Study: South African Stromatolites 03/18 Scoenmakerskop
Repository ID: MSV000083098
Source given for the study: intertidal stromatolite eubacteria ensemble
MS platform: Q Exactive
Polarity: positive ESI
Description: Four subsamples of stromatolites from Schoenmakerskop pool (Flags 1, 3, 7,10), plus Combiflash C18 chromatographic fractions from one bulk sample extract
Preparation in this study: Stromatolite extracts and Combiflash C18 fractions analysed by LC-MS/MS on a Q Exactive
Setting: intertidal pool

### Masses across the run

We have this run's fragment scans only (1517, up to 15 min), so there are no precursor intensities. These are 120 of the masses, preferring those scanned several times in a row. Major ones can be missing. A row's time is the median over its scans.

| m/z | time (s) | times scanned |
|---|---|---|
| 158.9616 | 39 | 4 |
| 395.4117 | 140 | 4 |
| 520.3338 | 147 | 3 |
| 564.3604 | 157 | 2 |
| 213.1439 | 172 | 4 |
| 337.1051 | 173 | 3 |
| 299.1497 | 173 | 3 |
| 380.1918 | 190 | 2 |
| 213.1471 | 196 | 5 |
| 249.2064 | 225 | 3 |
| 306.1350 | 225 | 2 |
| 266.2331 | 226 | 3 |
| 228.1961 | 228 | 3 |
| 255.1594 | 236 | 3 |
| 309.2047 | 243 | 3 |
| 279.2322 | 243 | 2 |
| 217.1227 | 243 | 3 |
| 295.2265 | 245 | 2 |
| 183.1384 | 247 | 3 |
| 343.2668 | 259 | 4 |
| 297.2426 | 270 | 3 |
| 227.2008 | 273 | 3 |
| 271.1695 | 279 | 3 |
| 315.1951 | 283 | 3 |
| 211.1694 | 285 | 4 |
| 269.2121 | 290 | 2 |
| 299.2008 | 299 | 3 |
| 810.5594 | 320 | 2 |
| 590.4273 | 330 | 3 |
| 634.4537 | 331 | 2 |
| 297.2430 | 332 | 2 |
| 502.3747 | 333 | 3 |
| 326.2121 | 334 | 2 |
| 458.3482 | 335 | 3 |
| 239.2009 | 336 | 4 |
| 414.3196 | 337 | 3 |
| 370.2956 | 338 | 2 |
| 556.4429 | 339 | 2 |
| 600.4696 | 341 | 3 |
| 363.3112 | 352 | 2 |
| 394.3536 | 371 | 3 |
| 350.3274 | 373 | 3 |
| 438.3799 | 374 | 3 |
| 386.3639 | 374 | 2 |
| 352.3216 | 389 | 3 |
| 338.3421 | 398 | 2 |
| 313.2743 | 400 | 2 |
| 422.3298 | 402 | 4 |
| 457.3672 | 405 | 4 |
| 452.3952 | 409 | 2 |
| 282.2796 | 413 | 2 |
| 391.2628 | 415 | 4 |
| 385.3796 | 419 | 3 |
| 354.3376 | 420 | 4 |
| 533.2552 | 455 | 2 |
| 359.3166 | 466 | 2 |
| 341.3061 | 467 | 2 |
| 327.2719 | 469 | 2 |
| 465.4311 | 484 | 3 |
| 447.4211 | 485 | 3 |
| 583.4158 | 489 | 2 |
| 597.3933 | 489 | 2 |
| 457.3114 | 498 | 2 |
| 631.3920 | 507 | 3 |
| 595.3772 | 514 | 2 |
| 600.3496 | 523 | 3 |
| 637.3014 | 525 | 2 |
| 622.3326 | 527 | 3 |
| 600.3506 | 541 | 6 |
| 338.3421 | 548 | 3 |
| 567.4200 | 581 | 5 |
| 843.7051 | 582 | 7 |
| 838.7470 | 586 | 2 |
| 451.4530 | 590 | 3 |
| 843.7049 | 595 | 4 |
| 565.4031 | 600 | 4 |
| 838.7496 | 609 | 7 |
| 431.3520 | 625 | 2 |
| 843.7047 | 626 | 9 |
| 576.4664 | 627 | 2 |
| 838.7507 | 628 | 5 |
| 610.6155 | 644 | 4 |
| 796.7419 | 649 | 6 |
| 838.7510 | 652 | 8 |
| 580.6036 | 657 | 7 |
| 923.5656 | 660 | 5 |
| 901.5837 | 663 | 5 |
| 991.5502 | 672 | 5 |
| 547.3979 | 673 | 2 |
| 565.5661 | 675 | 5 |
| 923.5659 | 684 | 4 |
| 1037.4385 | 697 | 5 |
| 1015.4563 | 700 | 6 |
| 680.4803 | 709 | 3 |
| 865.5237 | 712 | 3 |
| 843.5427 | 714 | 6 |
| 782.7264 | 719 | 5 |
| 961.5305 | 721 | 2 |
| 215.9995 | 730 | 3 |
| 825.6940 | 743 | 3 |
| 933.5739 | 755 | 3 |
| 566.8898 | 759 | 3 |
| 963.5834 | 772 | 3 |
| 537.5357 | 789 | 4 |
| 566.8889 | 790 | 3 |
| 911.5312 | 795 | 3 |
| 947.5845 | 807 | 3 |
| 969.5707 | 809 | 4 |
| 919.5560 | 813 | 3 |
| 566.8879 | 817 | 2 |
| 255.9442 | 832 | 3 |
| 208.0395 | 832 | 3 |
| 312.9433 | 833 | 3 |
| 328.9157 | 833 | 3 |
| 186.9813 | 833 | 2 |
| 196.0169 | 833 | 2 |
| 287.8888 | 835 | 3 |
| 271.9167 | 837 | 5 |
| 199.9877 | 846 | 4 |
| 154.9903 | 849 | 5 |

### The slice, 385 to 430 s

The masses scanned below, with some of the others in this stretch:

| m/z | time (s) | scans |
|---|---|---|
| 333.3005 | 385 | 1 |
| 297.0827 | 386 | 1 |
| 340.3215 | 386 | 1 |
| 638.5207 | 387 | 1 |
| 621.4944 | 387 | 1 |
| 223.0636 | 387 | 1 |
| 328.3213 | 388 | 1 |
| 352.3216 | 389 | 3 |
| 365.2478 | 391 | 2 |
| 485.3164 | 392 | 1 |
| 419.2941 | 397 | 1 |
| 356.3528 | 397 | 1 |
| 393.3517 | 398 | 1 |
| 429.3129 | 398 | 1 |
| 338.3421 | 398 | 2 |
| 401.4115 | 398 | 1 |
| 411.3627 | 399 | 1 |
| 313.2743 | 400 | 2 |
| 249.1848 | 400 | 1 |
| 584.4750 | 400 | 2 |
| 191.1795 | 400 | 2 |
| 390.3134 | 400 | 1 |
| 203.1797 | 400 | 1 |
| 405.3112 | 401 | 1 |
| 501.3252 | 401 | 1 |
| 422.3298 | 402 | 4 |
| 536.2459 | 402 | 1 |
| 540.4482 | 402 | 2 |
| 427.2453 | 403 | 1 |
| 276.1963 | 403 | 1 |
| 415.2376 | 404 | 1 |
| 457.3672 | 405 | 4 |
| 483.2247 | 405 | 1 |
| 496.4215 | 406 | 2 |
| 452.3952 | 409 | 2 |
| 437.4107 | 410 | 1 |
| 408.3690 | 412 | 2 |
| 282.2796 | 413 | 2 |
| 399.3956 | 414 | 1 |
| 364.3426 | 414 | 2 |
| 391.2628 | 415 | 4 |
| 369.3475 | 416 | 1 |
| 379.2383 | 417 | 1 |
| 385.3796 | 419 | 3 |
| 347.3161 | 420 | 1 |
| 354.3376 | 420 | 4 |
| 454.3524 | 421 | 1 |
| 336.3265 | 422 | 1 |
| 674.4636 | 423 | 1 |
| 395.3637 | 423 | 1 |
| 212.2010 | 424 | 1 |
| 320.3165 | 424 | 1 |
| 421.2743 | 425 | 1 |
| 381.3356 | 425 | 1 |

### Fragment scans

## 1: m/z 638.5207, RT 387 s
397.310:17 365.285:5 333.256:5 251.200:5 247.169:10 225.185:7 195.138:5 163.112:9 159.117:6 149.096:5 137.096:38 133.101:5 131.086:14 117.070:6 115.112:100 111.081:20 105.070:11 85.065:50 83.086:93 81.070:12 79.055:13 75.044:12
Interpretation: Ion formula probably C34H72NO9+.
Assigned peaks: 75.044 C3H7O2+; 79.055 C6H7+; 81.070 C6H9+; 83.086 C6H11+; 85.065 C5H9O+; 105.070 C8H9+; 111.081 C7H11O+; 115.112 C7H15O+; 117.070 C9H9+; 131.086 C10H11+; 133.101 C10H13+; 137.096 C9H13O+; 149.096 C10H13O+; 159.117 C12H15+; 163.112 C11H15O+; 195.138 C12H19O2+; 225.185 C14H25O2+; 247.169 C16H23O2+; 251.200 C16H27O2+

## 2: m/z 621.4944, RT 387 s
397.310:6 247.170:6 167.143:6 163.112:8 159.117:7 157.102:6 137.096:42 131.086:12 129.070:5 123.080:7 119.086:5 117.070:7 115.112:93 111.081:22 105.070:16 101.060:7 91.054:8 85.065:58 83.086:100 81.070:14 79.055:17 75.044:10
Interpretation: Ion formula probably C34H69O9+.
Structure candidates for C34H68O9 [M+H]+, most likely first: 4,6,8,10,12,14,16,18,20-nonamethoxypentacos-1-ene, C=CCC(CC(CC(CC(CC(CC(CC(CC(CC(CCCCC)OC)OC)OC)OC)OC)OC)OC)OC)OC 0.13; other 0.87
Assigned peaks: 75.044 C3H7O2+; 79.055 C6H7+; 81.070 C6H9+; 83.086 C6H11+; 85.065 C5H9O+; 91.054 C7H7+; 101.060 C5H9O2+; 105.070 C8H9+; 111.081 C7H11O+; 115.112 C7H15O+; 117.070 C9H9+; 119.086 C9H11+; 123.080 C8H11O+; 129.070 C10H9+; 131.086 C10H11+; 137.096 C9H13O+; 157.102 C12H13+; 159.117 C12H15+; 163.112 C11H15O+; 167.143 C11H19O+; 247.170 C16H23O2+

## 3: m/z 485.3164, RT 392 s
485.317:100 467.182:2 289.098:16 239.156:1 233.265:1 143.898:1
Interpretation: Tentative formulas, best first: C23H51O6P2+, score 0.09.

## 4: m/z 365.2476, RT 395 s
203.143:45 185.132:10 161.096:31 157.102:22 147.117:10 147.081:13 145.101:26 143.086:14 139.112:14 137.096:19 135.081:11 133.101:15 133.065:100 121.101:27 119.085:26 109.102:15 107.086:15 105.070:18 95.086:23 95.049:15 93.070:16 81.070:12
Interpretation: Ion C25H33O2+, likely [M+H]+ of C25H32O2; structure open. Likely class: Prenol lipids.
Structure candidates for C25H32O2 [M+H]+, most likely first: CC(C=O)=CC=CC=C(C)C=CC=C(C)C=CC1=C(C)C(=O)CCC1(C)C (in silico) 0.09; CC(C=CC1=C(O)CCCC1(C)C)=CC=CC(C)=Cc1ccc(O)c(C)c1 0.04; other 0.87
Assigned peaks: 81.070 C6H9+; 93.070 C7H9+; 95.049 C6H7O+; 95.086 C7H11+; 105.070 C8H9+; 107.086 C8H11+; 109.102 C8H13+; 119.085 C9H11+; 121.101 C9H13+; 133.065 C9H9O+; 133.101 C10H13+; 135.081 C9H11O+; 137.096 C9H13O+; 139.112 C9H15O+; 143.086 C11H11+; 145.101 C11H13+; 147.081 C10H11O+; 147.117 C11H15+; 157.102 C12H13+; 161.096 C11H13O+; 185.132 C14H17+ (C11H16O2 lost); 203.143 C14H19O+ (C11H14O lost)

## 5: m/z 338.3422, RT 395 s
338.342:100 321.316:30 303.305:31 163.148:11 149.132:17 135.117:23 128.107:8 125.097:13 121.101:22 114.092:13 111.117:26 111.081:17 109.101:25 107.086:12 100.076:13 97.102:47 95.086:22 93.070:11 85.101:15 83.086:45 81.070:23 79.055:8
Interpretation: Ion formula C22H44NO+; adduct and structure open. Likely class: Fatty Acyls.
Assigned peaks: 79.055 C6H7+; 81.070 C6H9+; 83.086 C6H11+; 85.101 C6H13+; 93.070 C7H9+; 95.086 C7H11+; 97.102 C7H13+; 100.076 C5H10NO+; 107.086 C8H11+; 109.101 C8H13+; 111.081 C7H11O+; 111.117 C8H15+; 114.092 C6H12NO+; 121.101 C9H13+; 125.097 C8H13O+; 128.107 C7H14NO+; 135.117 C10H15+; 149.132 C11H17+; 163.148 C12H19+; 303.305 C22H39+ (H2O + NH3 lost); 321.316 C22H41O+ (NH3 lost); 338.342 precursor

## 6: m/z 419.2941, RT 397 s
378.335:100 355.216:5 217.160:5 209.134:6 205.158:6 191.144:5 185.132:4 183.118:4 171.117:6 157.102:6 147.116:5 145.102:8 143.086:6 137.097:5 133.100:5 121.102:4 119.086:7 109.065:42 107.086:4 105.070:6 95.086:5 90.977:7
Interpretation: Fragments with one fitting formula: 171.117 C13H15+, 157.102 C12H13+, 145.102 C11H13+, 143.086 C11H11+, 119.086 C9H11+, 109.065 C7H9O+, 105.070 C8H9+.

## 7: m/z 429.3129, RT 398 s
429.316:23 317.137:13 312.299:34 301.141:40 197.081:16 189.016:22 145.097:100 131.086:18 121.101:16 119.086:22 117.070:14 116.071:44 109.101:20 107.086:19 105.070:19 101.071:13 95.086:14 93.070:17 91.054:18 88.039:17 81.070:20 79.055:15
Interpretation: Ion formula probably C26H41N2O3+.
Assigned peaks: 79.055 C6H7+; 81.070 C6H9+; 88.039 C3H6NO2+; 91.054 C7H7+; 93.070 C7H9+; 95.086 C7H11+; 101.071 C4H9N2O+; 105.070 C8H9+; 107.086 C8H11+; 109.101 C8H13+; 116.071 C5H10NO2+; 117.070 C9H9+; 119.086 C9H11+; 121.101 C9H13+; 131.086 C10H11+; 145.097 C6H13N2O2+; 429.316 precursor

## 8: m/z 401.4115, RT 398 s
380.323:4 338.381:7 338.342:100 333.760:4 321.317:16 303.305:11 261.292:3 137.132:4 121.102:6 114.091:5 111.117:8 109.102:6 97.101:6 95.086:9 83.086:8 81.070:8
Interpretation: Ion formula probably C24H53N2O2+.
Assigned peaks: 81.070 C6H9+; 83.086 C6H11+; 95.086 C7H11+; 97.101 C7H13+; 109.102 C8H13+; 111.117 C8H15+; 114.091 C6H12NO+; 121.102 C9H13+; 137.132 C10H17+; 338.342 C22H44NO+

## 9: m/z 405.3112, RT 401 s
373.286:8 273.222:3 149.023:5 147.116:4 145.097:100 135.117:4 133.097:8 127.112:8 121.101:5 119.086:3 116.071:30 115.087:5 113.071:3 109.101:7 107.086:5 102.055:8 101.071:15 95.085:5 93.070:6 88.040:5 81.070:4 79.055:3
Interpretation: Ion formula probably C24H41N2O3+.
Assigned peaks: 81.070 C6H9+; 88.040 C3H6NO2+; 93.070 C7H9+; 95.085 C7H11+; 101.071 C4H9N2O+; 102.055 C4H8NO2+; 107.086 C8H11+; 109.101 C8H13+; 115.087 C5H11N2O+; 116.071 C5H10NO2+; 121.101 C9H13+; 127.112 C8H15O+; 133.097 C5H13N2O2+; 145.097 C6H13N2O2+; 149.023 C8H5O3+; 373.286 C23H37N2O2+ (CH4O lost)

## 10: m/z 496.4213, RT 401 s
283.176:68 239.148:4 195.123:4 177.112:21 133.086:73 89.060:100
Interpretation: Ion C26H58NO7+, likely [M+NH4]+ of C26H54O7; structure open. Likely class: Organooxygen compounds.
Assigned peaks: 195.123 C8H19O5+; 239.148 C10H23O6+; 283.176 C12H27O7+

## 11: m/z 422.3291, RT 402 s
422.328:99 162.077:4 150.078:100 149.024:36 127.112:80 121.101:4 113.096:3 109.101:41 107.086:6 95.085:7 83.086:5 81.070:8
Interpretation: Fragments with one fitting formula: 150.078 C6H8N5+, 127.112 C8H15O+, 109.101 C8H13+, 107.086 C8H11+, 95.085 C7H11+, 81.070 C6H9+.

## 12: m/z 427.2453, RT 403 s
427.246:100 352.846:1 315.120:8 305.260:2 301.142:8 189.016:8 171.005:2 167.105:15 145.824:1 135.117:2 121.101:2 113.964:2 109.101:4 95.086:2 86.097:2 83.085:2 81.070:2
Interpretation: Fragments with one fitting formula: 135.117 C10H15+, 121.101 C9H13+, 109.101 C8H13+, 95.086 C7H11+, 86.097 C5H12N+, 83.085 C6H11+, 81.070 C6H9+.

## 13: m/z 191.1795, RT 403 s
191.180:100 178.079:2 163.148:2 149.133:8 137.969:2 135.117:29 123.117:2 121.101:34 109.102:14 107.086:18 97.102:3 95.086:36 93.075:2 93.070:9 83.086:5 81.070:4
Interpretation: Ion formula C14H23+; adduct and structure open.
Assigned peaks: 81.070 C6H9+ (C8H14 lost); 83.086 C6H11+ (C8H12 lost); 93.070 C7H9+ (C7H14 lost); 95.086 C7H11+ (C7H12 lost); 97.102 C7H13+ (C7H10 lost); 107.086 C8H11+ (C6H12 lost); 109.102 C8H13+ (C6H10 lost); 121.101 C9H13+ (C5H10 lost); 123.117 C9H15+ (C5H8 lost); 135.117 C10H15+ (C4H8 lost); 149.133 C11H17+ (C3H6 lost); 163.148 C12H19+ (C2H4 lost); 191.180 precursor

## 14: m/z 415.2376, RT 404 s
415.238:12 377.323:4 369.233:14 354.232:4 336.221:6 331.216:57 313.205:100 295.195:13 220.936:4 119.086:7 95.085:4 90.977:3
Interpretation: Precursor loses CH2O2 to 369.233. Tentative formulas, best first: C27H31N2O2+, score 0.61; C19H35N4O4S+, score 0.13. Top candidate: [M+H]+ of C27H30N2O2. Under C27H31N2O2+: peaks explained: 369.233 C26H29N2+, 331.216 C23H27N2+, 119.086 C9H11+, 95.085 C7H11+.

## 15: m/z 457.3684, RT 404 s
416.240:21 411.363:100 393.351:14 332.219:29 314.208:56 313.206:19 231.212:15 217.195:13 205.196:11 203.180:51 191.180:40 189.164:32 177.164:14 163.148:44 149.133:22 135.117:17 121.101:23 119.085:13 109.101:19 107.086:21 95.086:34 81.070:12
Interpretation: Ion C30H49O3+, likely [M+H]+ of C30H48O3; structure open.
Structure candidates for C30H48O3 [M+H]+, most likely first: Ursolic acid, CC1CCC2(C(=O)O)CCC3(C)C(=CCC4C5(C)CCC(O)C(C)(C)C5CCC43C)C2C1C 0.14; CC(C)C1CCC2(C(=O)O)CCC3(C)C(CCC4C5(C)CCC(=O)C(C)(C)C5CCC43C)C12 0.11; Oleanolic acid, CC1(C)CCC2(C(=O)O)CCC3(C)C(=CCC4C5(C)CCC(O)C(C)(C)C5CCC43C)C2C1 0.08; Bacosine, C=C(C)C1CCC2(C)CCC3(C(=O)O)C(CCC4C5(C)CCC(O)C(C)(C)C5CCC43C)C12 0.04; 28-oxoallobetulin, CC1(C)CCC23CCC4(C)C(CCC5C6(C)CCC(O)C(C)(C)C6CCC54C)C2C1OC3=O 0.04; other 0.59
Assigned peaks: 81.070 C6H9+; 95.086 C7H11+; 107.086 C8H11+; 109.101 C8H13+; 119.085 C9H11+; 121.101 C9H13+; 135.117 C10H15+; 149.133 C11H17+; 163.148 C12H19+; 177.164 C13H21+; 189.164 C14H21+; 191.180 C14H23+; 203.180 C15H23+; 205.196 C15H25+; 217.195 C16H25+; 231.212 C17H27+; 393.351 C29H45+ (CH2O2 + H2O lost); 411.363 C29H47O+ (CH2O2 lost)

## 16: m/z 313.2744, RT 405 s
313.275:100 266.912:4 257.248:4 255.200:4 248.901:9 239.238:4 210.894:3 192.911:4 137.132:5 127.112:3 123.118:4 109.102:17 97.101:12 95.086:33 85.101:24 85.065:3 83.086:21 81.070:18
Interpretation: Ion formula C19H37O3+; adduct and structure open. Likely class: Glycerolipids.
Assigned peaks: 81.070 C6H9+; 83.086 C6H11+; 85.065 C5H9O+; 85.101 C6H13+; 95.086 C7H11+; 97.101 C7H13+; 109.102 C8H13+; 123.118 C9H15+ (C10H22O3 lost); 127.112 C8H15O+ (C11H22O2 lost); 137.132 C10H17+ (C9H20O3 lost); 257.248 C16H33O2+ (C3H4O lost); 313.275 precursor

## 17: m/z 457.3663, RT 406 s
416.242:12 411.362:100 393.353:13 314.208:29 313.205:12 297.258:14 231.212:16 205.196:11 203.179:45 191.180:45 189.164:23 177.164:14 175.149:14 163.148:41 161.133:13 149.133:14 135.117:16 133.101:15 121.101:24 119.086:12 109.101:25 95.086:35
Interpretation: Ion C30H49O3+, likely [M+H]+ of C30H48O3; structure open.
Assigned peaks: 95.086 C7H11+; 109.101 C8H13+; 119.086 C9H11+; 121.101 C9H13+; 133.101 C10H13+; 135.117 C10H15+; 149.133 C11H17+; 161.133 C12H17+; 163.148 C12H19+; 175.149 C13H19+; 177.164 C13H21+; 189.164 C14H21+; 191.180 C14H23+; 203.179 C15H23+; 205.196 C15H25+; 231.212 C17H27+; 297.258 C22H33+ (C8H16O3 lost); 393.353 C29H45+ (CH2O2 + H2O lost); 411.362 C29H47O+ (CH2O2 lost)

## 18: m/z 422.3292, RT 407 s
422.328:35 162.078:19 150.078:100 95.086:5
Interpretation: Ion formula C26H40N5+; adduct and structure open.
Structure candidates for C26H40N5 [M]+, most likely first: agelasine D, C=C1CCC2C(C)(C)CCCC2(C)C1CCC(C)=CCn1c[n+](C)c2ncnc(N)c21 0.04; CC(=CCn1c[n+](C)c2ncnc(N)c21)CCC1(C)C(C)CCC2(C)C(C)C=CCC21 0.03; CC(=CCn1c[n+](C)c2c(N)ncnc21)CCC1(C)C(C)CCC2(C)C(C)=CCCC21 0.03; other 0.90
Assigned peaks: 95.086 C7H11+; 150.078 C6H8N5+; 162.078 C7H8N5+; 422.328 precursor

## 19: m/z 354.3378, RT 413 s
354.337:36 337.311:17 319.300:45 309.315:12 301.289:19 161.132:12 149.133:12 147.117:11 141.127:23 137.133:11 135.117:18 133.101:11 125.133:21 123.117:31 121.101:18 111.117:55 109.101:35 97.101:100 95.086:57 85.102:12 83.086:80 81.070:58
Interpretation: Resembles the [M+H]+ spectrum of a known compound (NCCCCCCCCCCCCCCCC(=O)C1CCCCC1, m/z 338.3417); the precursor differs by +O. 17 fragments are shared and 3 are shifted. That gives C22H43NO2 ([M+H]+). Treat the relationship as a lead only.
Assigned peaks: 81.070 C6H9+; 83.086 C6H11+; 85.102 C6H13+; 95.086 C7H11+; 97.101 C7H13+; 109.101 C8H13+; 111.117 C8H15+; 121.101 C9H13+; 123.117 C9H15+; 125.133 C9H17+; 135.117 C10H15+; 141.127 C9H17O+; 149.133 C11H17+; 319.300 C22H39O+ (H2O + NH3 lost); 337.311 C22H41O2+ (NH3 lost); 354.337 precursor

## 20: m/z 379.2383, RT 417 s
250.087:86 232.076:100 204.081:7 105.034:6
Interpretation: [M+NH4]+ of C24H27NO2: Octocrylene, CCCCC(CC)COC(=O)C(C#N)=C(c1ccccc1)c1ccccc1. Much of the strong signal is not assigned to this ion.

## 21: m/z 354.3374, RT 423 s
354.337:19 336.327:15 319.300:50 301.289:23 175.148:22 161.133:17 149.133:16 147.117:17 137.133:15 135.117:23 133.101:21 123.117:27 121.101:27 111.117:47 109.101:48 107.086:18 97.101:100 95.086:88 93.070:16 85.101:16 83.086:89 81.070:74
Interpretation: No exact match. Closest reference: a known compound, NCCCCCCCCCCCCCCCC(=O)C1CCCCC1 ([M+H]+ 338.3417), shifted by +15.9949 (+O). (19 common, 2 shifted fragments) So [M+H]+ of C22H43NO2. The formula is firmer than the structure.
Assigned peaks: 81.070 C6H9+; 83.086 C6H11+; 85.101 C6H13+; 93.070 C7H9+; 95.086 C7H11+; 97.101 C7H13+; 107.086 C8H11+; 109.101 C8H13+; 111.117 C8H15+; 121.101 C9H13+; 123.117 C9H15+; 135.117 C10H15+; 149.133 C11H17+; 319.300 C22H39O+ (H2O + NH3 lost); 354.337 precursor

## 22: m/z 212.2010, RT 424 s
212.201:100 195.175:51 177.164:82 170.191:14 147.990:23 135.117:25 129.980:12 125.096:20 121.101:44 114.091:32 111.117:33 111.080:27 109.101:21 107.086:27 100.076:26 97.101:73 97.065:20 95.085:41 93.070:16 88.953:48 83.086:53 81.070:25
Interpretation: Ion formula C13H26NO+; adduct and structure open.
Assigned peaks: 81.070 C6H9+ (C7H17NO lost); 83.086 C6H11+ (C7H15NO lost); 93.070 C7H9+; 95.085 C7H11+ (C6H15NO lost); 97.065 C6H9O+ (C7H17N lost); 97.101 C7H13+ (C6H13NO lost); 100.076 C5H10NO+ (C8H16 lost); 107.086 C8H11+; 109.101 C8H13+ (C5H13NO lost); 111.080 C7H11O+ (C6H15N lost); 111.117 C8H15+ (C5H11NO lost); 114.091 C6H12NO+ (C7H14 lost); 125.096 C8H13O+ (C5H13N lost); 135.117 C10H15+; 170.191 C11H24N+ (C2H2O lost); 177.164 C13H21+ (H2O + NH3 lost); 195.175 C13H23O+ (NH3 lost); 212.201 precursor

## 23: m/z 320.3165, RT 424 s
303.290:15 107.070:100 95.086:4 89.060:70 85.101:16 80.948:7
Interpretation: Ion C18H42NO3+, likely [M+NH4]+ of C18H38O3; structure open.
Structure candidates for C18H38O3 [M+NH4]+, most likely first: 2-(2-tetradecoxyethoxy)ethanol, CCCCCCCCCCCCCCOCCOCCO 0.25; CC(C)CCCCCCCCCCCOCCOCCO (in silico) 0.04; other 0.71
Assigned peaks: 85.101 C6H13+; 107.070 C4H11O3+; 303.290 C18H39O3+ (NH3 lost)

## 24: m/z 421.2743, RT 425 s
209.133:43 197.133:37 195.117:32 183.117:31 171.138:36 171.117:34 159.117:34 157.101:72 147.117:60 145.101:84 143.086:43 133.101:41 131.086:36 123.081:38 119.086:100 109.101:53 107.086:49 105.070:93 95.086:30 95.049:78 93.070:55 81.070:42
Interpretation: Ion formula probably C28H37O3+.
Assigned peaks: 81.070 C6H9+; 93.070 C7H9+; 95.049 C6H7O+; 95.086 C7H11+; 105.070 C8H9+; 107.086 C8H11+; 109.101 C8H13+; 119.086 C9H11+; 123.081 C8H11O+; 131.086 C10H11+; 133.101 C10H13+; 143.086 C11H11+; 145.101 C11H13+; 147.117 C11H15+; 157.101 C12H13+; 159.117 C12H15+; 171.117 C13H15+; 171.138 C10H19O2+; 183.117 C14H15+; 195.117 C15H15+; 197.133 C15H17+; 209.133 C16H17+

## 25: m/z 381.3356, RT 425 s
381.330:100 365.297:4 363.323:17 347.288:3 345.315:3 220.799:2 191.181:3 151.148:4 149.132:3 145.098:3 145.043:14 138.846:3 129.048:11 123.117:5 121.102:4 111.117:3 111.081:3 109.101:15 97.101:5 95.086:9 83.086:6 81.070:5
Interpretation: Precursor loses 2 H2O to 345.315. Fragments with one fitting formula: 151.148 C11H19+, 149.132 C11H17+, 123.117 C9H15+, 121.102 C9H13+, 111.117 C8H15+, 111.081 C7H11O+, 109.101 C8H13+, 97.101 C7H13+, 95.086 C7H11+, 83.086 C6H11+, 81.070 C6H9+.

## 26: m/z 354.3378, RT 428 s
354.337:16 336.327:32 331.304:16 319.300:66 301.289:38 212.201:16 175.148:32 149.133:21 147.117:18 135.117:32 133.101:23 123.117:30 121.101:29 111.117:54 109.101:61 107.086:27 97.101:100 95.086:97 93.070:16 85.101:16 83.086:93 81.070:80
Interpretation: Ion formula C22H44NO2+; adduct and structure open.
Assigned peaks: 81.070 C6H9+; 83.086 C6H11+; 85.101 C6H13+; 93.070 C7H9+; 95.086 C7H11+; 97.101 C7H13+; 107.086 C8H11+; 109.101 C8H13+; 111.117 C8H15+; 121.101 C9H13+; 123.117 C9H15+; 133.101 C10H13+; 135.117 C10H15+; 147.117 C11H15+; 149.133 C11H17+; 175.148 C13H19+; 212.201 C13H26NO+ (C9H18O lost); 301.289 C22H37+ (2 H2O + NH3 lost); 319.300 C22H39O+ (H2O + NH3 lost); 336.327 C22H42NO+ (H2O lost); 354.337 precursor

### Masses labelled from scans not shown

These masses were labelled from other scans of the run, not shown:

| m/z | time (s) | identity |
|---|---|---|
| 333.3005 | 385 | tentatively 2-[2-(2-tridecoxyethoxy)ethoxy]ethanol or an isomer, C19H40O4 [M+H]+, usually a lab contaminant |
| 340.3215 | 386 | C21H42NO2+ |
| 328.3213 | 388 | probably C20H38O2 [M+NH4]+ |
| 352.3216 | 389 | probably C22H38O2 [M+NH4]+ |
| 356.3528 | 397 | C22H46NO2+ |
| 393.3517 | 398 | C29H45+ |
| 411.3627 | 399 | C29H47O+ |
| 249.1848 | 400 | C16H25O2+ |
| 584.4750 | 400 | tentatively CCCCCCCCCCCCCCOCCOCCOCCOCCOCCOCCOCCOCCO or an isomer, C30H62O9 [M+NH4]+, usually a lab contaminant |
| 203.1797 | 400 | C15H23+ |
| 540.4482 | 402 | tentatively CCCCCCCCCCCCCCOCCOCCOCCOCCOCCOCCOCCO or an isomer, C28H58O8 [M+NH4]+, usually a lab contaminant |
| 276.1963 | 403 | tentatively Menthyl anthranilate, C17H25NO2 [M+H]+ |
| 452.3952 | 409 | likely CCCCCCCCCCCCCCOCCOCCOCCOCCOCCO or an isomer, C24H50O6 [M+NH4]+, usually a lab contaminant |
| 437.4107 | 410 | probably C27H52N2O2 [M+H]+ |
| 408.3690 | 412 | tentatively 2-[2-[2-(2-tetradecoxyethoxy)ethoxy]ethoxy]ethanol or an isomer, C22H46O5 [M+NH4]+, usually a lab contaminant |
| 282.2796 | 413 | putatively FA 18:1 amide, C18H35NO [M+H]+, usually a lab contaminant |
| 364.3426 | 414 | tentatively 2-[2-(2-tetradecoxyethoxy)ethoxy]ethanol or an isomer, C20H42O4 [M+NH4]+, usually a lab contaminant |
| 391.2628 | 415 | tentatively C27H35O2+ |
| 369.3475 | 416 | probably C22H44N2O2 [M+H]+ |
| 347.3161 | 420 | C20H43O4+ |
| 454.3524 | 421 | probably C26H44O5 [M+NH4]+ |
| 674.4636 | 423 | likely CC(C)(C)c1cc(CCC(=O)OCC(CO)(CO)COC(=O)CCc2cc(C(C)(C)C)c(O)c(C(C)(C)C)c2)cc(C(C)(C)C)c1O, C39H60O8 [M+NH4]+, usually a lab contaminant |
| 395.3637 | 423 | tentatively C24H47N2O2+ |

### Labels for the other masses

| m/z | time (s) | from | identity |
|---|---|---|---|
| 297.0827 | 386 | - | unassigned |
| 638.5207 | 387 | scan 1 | tentatively C34H72NO9+ |
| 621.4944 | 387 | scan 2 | tentatively C34H69O9+ |
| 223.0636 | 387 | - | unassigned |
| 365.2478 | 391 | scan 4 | probably C25H32O2 [M+H]+ |
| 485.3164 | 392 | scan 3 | unassigned |
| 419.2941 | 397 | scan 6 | unassigned |
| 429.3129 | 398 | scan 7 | tentatively C26H41N2O3+ |
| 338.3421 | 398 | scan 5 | C22H44NO+ |
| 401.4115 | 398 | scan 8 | tentatively C24H53N2O2+ |
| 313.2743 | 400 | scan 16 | C19H37O3+ |
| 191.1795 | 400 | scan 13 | C14H23+ |
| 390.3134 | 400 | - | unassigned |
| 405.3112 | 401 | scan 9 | tentatively C24H41N2O3+ |
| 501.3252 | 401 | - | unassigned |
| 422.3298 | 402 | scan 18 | C26H40N5+ |
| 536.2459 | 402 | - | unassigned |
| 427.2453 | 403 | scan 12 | unassigned |
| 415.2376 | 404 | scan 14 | unassigned |
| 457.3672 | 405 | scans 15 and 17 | probably C30H48O3 [M+H]+ |
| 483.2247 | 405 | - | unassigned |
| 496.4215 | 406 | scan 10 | probably C26H54O7 [M+NH4]+, in a PEG-type series, so probably a contaminant |
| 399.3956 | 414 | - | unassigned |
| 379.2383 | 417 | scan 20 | likely Octocrylene, C24H27NO2 [M+NH4]+ (the spectrum may be mixed), usually a lab contaminant |
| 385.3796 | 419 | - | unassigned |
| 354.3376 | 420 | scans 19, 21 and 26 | probably C22H43NO2 [M+H]+ |
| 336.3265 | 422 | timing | probably [M+H-H2O]+ of the molecule that gives 354.3376 (C22H43NO2) |
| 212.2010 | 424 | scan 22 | C13H26NO+ |
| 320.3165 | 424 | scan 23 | probably C18H38O3 [M+NH4]+, in a PEG-type series, so probably a contaminant |
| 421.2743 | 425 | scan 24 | tentatively C28H37O3+ |
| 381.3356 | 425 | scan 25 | unassigned |

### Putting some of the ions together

- At 420 s, 2 masses probably come from one molecule, C22H43NO2: 354.3376 [M+H]+ and 336.3265 [M+H-H2O]+.